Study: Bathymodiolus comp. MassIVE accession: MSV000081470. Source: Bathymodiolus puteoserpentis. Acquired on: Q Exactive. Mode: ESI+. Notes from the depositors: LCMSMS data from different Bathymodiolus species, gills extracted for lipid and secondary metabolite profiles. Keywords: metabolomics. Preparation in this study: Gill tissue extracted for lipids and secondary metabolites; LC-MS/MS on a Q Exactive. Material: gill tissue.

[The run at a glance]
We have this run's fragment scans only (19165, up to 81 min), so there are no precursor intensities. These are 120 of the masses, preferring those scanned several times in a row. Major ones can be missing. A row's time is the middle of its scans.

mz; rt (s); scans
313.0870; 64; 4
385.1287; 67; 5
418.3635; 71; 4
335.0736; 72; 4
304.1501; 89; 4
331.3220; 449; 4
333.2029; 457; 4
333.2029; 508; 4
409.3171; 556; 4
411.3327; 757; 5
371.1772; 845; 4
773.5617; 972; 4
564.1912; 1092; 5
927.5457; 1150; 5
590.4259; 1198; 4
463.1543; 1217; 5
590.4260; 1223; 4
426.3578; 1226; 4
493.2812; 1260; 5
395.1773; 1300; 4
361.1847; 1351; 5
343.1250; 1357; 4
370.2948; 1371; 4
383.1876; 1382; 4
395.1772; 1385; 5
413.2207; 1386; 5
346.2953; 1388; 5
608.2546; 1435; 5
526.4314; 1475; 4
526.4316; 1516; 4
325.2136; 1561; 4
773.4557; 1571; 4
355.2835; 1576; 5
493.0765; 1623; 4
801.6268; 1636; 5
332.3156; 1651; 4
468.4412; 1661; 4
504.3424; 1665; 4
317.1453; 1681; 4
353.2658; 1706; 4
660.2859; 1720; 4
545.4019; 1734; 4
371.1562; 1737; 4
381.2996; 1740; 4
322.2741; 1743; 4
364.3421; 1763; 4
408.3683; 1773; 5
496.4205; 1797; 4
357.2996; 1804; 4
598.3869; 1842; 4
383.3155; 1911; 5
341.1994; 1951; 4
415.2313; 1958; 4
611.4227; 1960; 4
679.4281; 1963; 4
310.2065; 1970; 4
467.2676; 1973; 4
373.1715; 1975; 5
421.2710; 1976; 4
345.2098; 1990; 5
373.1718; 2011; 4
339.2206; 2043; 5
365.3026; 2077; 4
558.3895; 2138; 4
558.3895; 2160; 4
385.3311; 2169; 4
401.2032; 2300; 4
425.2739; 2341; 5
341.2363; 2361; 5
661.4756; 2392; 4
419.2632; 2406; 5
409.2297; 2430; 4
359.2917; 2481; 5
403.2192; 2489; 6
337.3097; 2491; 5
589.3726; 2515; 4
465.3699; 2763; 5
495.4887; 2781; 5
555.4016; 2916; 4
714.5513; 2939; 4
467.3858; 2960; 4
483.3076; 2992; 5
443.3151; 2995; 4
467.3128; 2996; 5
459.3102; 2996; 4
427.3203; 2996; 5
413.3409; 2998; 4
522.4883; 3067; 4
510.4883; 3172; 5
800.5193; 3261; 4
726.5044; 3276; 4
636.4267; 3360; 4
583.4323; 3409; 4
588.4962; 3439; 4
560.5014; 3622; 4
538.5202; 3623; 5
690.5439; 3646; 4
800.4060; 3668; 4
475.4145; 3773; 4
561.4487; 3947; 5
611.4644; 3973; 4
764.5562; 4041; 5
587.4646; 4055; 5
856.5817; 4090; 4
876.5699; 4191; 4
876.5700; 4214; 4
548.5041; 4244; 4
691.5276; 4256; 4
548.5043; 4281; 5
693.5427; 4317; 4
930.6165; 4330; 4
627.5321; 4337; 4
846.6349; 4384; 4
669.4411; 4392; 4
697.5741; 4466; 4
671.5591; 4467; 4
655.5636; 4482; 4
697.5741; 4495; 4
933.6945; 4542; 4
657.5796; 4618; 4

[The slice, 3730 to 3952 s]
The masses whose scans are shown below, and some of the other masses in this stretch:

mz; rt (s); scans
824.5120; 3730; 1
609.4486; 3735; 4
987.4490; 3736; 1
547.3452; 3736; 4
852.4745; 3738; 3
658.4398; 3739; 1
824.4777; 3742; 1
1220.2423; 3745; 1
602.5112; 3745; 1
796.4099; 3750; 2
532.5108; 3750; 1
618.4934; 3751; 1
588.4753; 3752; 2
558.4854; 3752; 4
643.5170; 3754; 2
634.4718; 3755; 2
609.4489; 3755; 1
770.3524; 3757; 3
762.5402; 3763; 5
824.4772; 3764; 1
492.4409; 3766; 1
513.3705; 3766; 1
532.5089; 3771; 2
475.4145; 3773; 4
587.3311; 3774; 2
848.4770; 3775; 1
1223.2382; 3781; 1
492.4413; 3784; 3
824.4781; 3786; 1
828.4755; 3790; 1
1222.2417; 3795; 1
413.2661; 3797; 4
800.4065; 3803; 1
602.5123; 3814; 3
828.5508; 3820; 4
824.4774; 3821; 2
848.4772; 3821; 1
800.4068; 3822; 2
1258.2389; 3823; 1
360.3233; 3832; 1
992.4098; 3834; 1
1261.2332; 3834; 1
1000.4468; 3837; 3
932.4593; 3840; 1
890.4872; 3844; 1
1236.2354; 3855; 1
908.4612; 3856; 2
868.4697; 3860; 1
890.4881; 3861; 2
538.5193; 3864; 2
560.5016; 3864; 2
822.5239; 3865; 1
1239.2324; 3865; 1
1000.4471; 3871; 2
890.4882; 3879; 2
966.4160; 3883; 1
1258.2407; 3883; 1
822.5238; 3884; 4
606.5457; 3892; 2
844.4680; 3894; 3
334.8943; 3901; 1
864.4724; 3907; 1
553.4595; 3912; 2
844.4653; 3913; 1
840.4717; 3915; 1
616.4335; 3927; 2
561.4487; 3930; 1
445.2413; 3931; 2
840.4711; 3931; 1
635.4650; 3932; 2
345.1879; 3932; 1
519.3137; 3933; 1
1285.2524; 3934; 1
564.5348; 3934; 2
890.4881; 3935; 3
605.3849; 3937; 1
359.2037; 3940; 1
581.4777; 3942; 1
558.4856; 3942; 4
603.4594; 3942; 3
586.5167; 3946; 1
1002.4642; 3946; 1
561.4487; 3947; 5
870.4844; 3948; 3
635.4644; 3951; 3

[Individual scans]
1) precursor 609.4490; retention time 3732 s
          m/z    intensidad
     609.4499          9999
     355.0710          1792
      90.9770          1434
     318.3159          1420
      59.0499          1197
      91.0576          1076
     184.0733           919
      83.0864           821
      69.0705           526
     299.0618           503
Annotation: Fragments with one fitting formula: 69.0705 C5H9+.

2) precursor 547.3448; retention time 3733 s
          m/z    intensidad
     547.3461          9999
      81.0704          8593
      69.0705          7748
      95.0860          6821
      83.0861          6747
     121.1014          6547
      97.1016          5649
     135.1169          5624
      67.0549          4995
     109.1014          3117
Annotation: Fragments with one fitting formula: 135.1169 C10H15+, 121.1014 C9H13+, 109.1014 C8H13+, 97.1016 C7H13+, 95.0860 C7H11+, 83.0861 C6H11+, 81.0704 C6H9+, 69.0705 C5H9+, 67.0549 C5H7+. Ranked ion formulas (unconfirmed): C32H51O5S+ 0.37; C26H52NaO10+ 0.10.

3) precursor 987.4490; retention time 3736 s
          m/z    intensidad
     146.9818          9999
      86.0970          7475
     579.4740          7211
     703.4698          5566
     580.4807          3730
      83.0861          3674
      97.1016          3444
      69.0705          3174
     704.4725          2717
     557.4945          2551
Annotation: Fragments with one fitting formula: 97.1016 C7H13+, 86.0970 C5H12N+, 83.0861 C6H11+, 69.0705 C5H9+.

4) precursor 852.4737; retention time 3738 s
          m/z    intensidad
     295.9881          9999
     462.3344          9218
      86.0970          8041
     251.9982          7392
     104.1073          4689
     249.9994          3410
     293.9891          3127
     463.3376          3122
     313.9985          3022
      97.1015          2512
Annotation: Fragments with one fitting formula: 104.1073 C5H14NO+, 97.1015 C7H13+, 86.0970 C5H12N+.

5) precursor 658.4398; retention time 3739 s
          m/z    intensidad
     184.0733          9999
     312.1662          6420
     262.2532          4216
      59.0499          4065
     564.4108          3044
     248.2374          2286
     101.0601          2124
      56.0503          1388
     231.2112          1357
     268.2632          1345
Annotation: Fragments with one fitting formula: 101.0601 C5H9O2+.

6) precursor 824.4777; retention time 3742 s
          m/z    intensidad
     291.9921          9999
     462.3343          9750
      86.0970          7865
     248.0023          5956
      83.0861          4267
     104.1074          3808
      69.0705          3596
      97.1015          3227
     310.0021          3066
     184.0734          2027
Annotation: Fragments with one fitting formula: 104.1074 C5H14NO+, 97.1015 C7H13+, 86.0970 C5H12N+, 83.0861 C6H11+, 69.0705 C5H9+.

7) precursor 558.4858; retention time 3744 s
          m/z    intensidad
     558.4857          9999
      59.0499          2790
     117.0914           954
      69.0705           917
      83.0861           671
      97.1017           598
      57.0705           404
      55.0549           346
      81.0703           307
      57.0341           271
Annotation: Probably Cer 34:2;O2, C34H65NO3, as [M+Na]+. This ion alone may not settle the call.
Assigned peaks:
  55.0549: C4H7+
  57.0341: C3H5O+
  57.0705: C4H9+
  59.0499: C3H7O+
  69.0705: C5H9+
  81.0703: C6H9+
  83.0861: C6H11+
  97.1017: C7H13+
  117.0914: C6H13O2+
  558.4857: C34H65NNaO3+ precursor

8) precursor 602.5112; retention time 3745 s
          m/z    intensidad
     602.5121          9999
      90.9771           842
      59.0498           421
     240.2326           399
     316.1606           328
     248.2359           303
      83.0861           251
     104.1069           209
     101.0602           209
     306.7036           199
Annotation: Fragments with one fitting formula: 104.1069 C5H14NO+, 101.0602 C5H9O2+, 83.0861 C6H11+, 59.0498 C3H7O+.

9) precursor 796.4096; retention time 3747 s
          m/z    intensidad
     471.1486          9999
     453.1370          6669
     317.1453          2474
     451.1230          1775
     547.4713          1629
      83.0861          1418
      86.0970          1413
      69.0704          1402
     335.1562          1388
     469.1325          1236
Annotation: Fragments with one fitting formula: 86.0970 C5H12N+, 83.0861 C6H11+, 69.0704 C5H9+.

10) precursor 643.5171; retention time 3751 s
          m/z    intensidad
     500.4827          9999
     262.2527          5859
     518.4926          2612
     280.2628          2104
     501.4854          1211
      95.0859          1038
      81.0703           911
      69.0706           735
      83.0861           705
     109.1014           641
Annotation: [M+H]+ of C36H71N2O5P; a weak lead is CCCCCCCCCC=CCCC=CC(O)C(COP(=O)(O)CCN)NC(=O)CCCCCCCCCCCCCCC or something close to it. Class: Sphingolipids.
Assigned peaks:
  69.0706: C5H9+
  81.0703: C6H9+
  83.0861: C6H11+
  95.0859: C7H11+
  109.1014: C8H13+
  262.2527: C18H32N+
  500.4827: C34H62NO+
Chance of each structure for C36H71N2O5P [M+H]+:
  CCCCCCCCCC=CCCC=CC(O)C(COP(=O)(O)CCN)NC(=O)CCCCCCCCCCCCCCC (28%)
  other (72%)

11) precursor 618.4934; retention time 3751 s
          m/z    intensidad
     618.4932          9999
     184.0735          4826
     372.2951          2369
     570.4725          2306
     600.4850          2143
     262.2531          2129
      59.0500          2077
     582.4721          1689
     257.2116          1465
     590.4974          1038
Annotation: Losses from the precursor: H2O to 600.4850.

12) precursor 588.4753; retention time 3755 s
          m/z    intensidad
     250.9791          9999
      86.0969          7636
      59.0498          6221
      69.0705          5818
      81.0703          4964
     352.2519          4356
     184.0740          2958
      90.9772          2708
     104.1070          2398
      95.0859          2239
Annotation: Composition C35H67KNO3+; not identified further. Class: Fatty Acyls. This ion alone may not settle the call.
Assigned peaks:
  59.0498: C3H7O+
  69.0705: C5H9+
  81.0703: C6H9+
  86.0969: C5H12N+
  95.0859: C7H11+
  104.1070: C5H14NO+

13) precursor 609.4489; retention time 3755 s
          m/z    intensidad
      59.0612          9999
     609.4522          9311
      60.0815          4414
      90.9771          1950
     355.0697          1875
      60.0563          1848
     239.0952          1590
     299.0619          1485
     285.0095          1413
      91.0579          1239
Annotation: Composition C37H62NaO5+; not identified further. A better scan would help confirm this. Some main peaks are unassigned, so the spectrum may be mixed.

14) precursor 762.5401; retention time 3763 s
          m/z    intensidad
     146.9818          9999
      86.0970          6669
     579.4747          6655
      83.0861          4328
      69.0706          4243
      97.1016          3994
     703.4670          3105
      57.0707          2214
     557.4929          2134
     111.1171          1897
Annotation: Ion C42H78NNaO7P+, likely [M+Na]+ of C42H78NO7P; structure open. Class: Glycerophospholipids.
Assigned peaks:
  57.0707: C4H9+
  69.0706: C5H9+
  83.0861: C6H11+
  86.0970: C5H12N+
  97.1016: C7H13+
  111.1171: C8H15+
  146.9818: C2H5NaO4P+

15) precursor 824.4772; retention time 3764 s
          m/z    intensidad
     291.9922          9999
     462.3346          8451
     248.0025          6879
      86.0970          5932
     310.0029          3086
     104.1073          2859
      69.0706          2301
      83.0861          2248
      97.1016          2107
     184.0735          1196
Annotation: Fragments with one fitting formula: 104.1073 C5H14NO+, 97.1016 C7H13+, 86.0970 C5H12N+, 83.0861 C6H11+, 69.0706 C5H9+.

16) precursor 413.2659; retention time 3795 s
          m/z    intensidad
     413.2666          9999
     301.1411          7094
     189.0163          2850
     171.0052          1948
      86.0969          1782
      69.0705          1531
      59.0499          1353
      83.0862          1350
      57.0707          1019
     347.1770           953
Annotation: Fragments with one fitting formula: 86.0969 C5H12N+, 83.0862 C6H11+, 69.0705 C5H9+.

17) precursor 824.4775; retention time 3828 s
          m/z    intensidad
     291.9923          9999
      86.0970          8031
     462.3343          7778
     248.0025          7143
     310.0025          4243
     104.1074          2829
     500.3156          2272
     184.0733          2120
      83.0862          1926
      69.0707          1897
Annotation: Fragments with one fitting formula: 104.1074 C5H14NO+, 86.0970 C5H12N+, 83.0862 C6H11+.

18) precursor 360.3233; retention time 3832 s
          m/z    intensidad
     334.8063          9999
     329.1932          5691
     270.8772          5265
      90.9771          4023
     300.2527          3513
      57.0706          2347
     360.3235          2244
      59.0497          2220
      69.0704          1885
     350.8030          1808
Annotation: Best ion formula, uncertain: C22H43NNaO+. This ion alone may not settle the call.

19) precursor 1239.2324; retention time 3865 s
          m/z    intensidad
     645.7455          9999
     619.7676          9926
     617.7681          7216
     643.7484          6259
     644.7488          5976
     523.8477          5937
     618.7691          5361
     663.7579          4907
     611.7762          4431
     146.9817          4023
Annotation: No confident match or formula.

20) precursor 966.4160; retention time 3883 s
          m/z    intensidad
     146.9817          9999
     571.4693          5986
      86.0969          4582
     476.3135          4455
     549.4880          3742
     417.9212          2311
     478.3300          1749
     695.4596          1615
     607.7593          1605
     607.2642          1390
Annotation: Fragments with one fitting formula: 86.0969 C5H12N+.

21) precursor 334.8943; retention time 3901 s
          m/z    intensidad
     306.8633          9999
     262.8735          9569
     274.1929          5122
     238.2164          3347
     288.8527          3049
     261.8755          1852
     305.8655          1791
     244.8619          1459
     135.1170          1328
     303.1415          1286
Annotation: Losses from the precursor: C2H4 to 306.8633, C2H6O to 288.8527.

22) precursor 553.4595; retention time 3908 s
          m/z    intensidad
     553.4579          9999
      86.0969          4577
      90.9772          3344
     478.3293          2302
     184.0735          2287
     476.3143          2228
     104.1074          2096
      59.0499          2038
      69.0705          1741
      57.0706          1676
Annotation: Fragments with one fitting formula: 104.1074 C5H14NO+, 86.0969 C5H12N+, 69.0705 C5H9+.

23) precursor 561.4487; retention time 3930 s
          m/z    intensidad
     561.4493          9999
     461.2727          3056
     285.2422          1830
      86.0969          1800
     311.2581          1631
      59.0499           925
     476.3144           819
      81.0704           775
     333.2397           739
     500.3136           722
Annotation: Fragments with one fitting formula: 86.0969 C5H12N+, 81.0704 C6H9+, 59.0499 C3H7O+.

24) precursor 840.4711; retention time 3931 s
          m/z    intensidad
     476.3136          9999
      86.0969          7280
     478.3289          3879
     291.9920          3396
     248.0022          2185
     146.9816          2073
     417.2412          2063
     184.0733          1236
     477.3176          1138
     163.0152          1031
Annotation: Fragments with one fitting formula: 86.0969 C5H12N+.

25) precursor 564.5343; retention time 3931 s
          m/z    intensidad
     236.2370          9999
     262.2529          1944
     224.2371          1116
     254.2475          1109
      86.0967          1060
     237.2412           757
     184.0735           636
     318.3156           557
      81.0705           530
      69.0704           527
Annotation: A weak lead: Cer 36:2;O2, C36H69NO3, [M+H]+.
Assigned peaks:
  69.0704: C5H9+
  81.0705: C6H9+
  86.0967: C5H12N+
  224.2371: C15H30N+
  236.2370: C16H30N+
  262.2529: C18H32N+
  318.3156: C22H40N+

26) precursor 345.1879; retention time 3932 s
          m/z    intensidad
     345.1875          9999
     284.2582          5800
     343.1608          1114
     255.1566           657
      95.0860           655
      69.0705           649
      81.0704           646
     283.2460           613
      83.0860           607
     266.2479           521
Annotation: Fragments with one fitting formula: 95.0860 C7H11+, 83.0860 C6H11+, 81.0704 C6H9+, 69.0705 C5H9+.

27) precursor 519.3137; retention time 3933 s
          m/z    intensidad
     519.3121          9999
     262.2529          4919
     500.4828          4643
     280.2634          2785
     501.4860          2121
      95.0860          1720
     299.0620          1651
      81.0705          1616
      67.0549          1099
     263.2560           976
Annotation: Fragments with one fitting formula: 95.0860 C7H11+, 81.0705 C6H9+, 67.0549 C5H7+.

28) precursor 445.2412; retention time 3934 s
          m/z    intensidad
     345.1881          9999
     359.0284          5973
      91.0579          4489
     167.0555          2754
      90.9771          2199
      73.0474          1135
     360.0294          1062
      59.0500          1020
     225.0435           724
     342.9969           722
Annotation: Unassigned.

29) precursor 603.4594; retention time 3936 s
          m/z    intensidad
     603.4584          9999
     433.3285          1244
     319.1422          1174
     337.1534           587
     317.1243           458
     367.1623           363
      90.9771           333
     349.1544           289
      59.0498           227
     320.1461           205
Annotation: Fragments with one fitting formula: 59.0498 C3H7O+.

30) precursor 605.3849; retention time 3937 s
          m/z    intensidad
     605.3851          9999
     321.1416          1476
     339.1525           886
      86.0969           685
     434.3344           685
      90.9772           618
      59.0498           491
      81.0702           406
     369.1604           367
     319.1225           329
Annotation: Fragments with one fitting formula: 86.0969 C5H12N+, 81.0702 C6H9+, 59.0498 C3H7O+.

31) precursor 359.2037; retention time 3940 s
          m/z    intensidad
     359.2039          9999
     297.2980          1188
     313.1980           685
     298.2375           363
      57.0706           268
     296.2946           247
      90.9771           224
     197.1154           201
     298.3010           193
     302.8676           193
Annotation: Unassigned.

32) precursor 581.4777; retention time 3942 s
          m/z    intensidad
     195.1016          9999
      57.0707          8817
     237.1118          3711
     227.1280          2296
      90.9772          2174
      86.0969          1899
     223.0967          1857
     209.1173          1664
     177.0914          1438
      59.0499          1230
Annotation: Fragments with one fitting formula: 86.0969 C5H12N+, 59.0499 C3H7O+.

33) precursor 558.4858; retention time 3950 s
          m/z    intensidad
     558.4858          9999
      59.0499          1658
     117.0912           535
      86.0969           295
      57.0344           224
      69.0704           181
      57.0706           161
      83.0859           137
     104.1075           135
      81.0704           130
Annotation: Probably Cer 34:2;O2, C34H65NO3, as [M+Na]+. This ion alone may not settle the call.
Assigned peaks:
  57.0344: C3H5O+
  57.0706: C4H9+
  59.0499: C3H7O+
  69.0704: C5H9+
  81.0704: C6H9+
  83.0859: C6H11+
  86.0969: C5H12N+
  104.1075: C5H14NO+
  117.0912: C6H13O2+
  558.4858: C34H65NNaO3+ precursor

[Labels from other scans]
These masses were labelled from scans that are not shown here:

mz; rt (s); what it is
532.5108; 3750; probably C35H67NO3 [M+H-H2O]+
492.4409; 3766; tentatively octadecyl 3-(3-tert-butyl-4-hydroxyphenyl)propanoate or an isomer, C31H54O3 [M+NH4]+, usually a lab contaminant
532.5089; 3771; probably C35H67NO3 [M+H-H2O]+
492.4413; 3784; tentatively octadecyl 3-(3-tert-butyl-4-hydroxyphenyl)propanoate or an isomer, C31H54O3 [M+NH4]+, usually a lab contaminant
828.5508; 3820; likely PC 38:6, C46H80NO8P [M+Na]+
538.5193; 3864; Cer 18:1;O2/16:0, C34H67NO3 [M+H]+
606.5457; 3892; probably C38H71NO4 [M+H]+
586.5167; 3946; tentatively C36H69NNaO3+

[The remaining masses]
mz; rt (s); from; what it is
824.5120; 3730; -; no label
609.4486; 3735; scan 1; no label
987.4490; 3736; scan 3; no label
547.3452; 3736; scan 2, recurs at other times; no label (perhaps background, or a peak's tail)
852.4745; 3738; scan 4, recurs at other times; no label (perhaps background, or a peak's tail)
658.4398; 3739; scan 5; no label
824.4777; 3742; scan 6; no label
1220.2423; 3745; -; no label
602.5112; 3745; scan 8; no label
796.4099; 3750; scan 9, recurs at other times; no label (perhaps background, or a peak's tail)
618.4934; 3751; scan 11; no label
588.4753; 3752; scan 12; probably C35H67KNO3+
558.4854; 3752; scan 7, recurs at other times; likely Cer 34:2;O2, C34H65NO3 [M+Na]+ (perhaps background, or a peak's tail)
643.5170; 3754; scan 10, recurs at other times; tentatively CCCCCCCCCC=CCCC=CC(O)C(COP(=O)(O)CCN)NC(=O)CCCCCCCCCCCCCCC or an isomer, C36H71N2O5P [M+H]+ (perhaps background, or a peak's tail)
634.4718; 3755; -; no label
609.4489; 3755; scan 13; probably C37H62NaO5+ (the spectrum may be mixed)
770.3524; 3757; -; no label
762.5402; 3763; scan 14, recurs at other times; probably C42H78NO7P [M+Na]+ (perhaps background, or a peak's tail)
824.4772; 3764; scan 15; no label
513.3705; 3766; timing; probably [M+K]+ of the molecule that gives 492.4409 (C31H54O3), usually a lab contaminant
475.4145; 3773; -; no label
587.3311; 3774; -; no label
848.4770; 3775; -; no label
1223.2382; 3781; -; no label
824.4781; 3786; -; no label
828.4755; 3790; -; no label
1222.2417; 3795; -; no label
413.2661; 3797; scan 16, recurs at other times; no label (perhaps background, or a peak's tail)
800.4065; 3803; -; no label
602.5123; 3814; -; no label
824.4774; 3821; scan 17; no label
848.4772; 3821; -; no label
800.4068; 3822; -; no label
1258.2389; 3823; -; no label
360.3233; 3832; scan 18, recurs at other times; tentatively C22H43NNaO+ (perhaps background, or a peak's tail)
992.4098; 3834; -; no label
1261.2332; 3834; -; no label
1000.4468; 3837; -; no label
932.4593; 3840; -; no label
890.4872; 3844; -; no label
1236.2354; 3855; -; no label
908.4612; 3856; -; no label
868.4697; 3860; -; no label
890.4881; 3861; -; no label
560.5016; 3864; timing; probably [M+Na]+ of the molecule that gives 538.5193 (Cer 18:1;O2/16:0)
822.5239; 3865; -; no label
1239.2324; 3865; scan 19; no label
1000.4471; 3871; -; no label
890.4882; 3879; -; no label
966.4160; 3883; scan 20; no label
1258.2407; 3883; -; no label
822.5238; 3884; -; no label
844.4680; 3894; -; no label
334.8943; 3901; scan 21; no label
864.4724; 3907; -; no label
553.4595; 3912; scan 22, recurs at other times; no label (perhaps background, or a peak's tail)
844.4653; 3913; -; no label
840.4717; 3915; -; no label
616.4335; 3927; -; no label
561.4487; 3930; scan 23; no label
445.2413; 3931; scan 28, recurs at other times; no label (perhaps background, or a peak's tail)
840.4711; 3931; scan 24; no label
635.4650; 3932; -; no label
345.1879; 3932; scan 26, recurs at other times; no label (perhaps background, or a peak's tail)
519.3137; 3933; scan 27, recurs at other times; no label (perhaps background, or a peak's tail)
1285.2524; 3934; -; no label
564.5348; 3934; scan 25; tentatively Cer 36:2;O2, C36H69NO3 [M+H]+
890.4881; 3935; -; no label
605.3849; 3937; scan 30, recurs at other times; no label (perhaps background, or a peak's tail)
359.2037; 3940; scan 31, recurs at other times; no label (perhaps background, or a peak's tail)
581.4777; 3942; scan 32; no label
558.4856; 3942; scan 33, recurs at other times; likely Cer 34:2;O2, C34H65NO3 [M+Na]+ (perhaps background, or a peak's tail)
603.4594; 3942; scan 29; no label
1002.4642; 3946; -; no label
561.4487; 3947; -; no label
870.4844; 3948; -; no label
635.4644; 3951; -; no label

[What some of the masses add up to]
- At 3766 s, 2 masses probably come from one molecule, tentatively octadecyl 3-(3-tert-butyl-4-hydroxyphenyl)propanoate or an isomer (C31H54O3), usually a lab contaminant: 492.4409 [M+NH4]+ and 513.3705 [M+K]+.
- At 3864 s, 2 masses probably come from one molecule, Cer 18:1;O2/16:0 (C34H67NO3): 538.5193 [M+H]+ and 560.5016 [M+Na]+.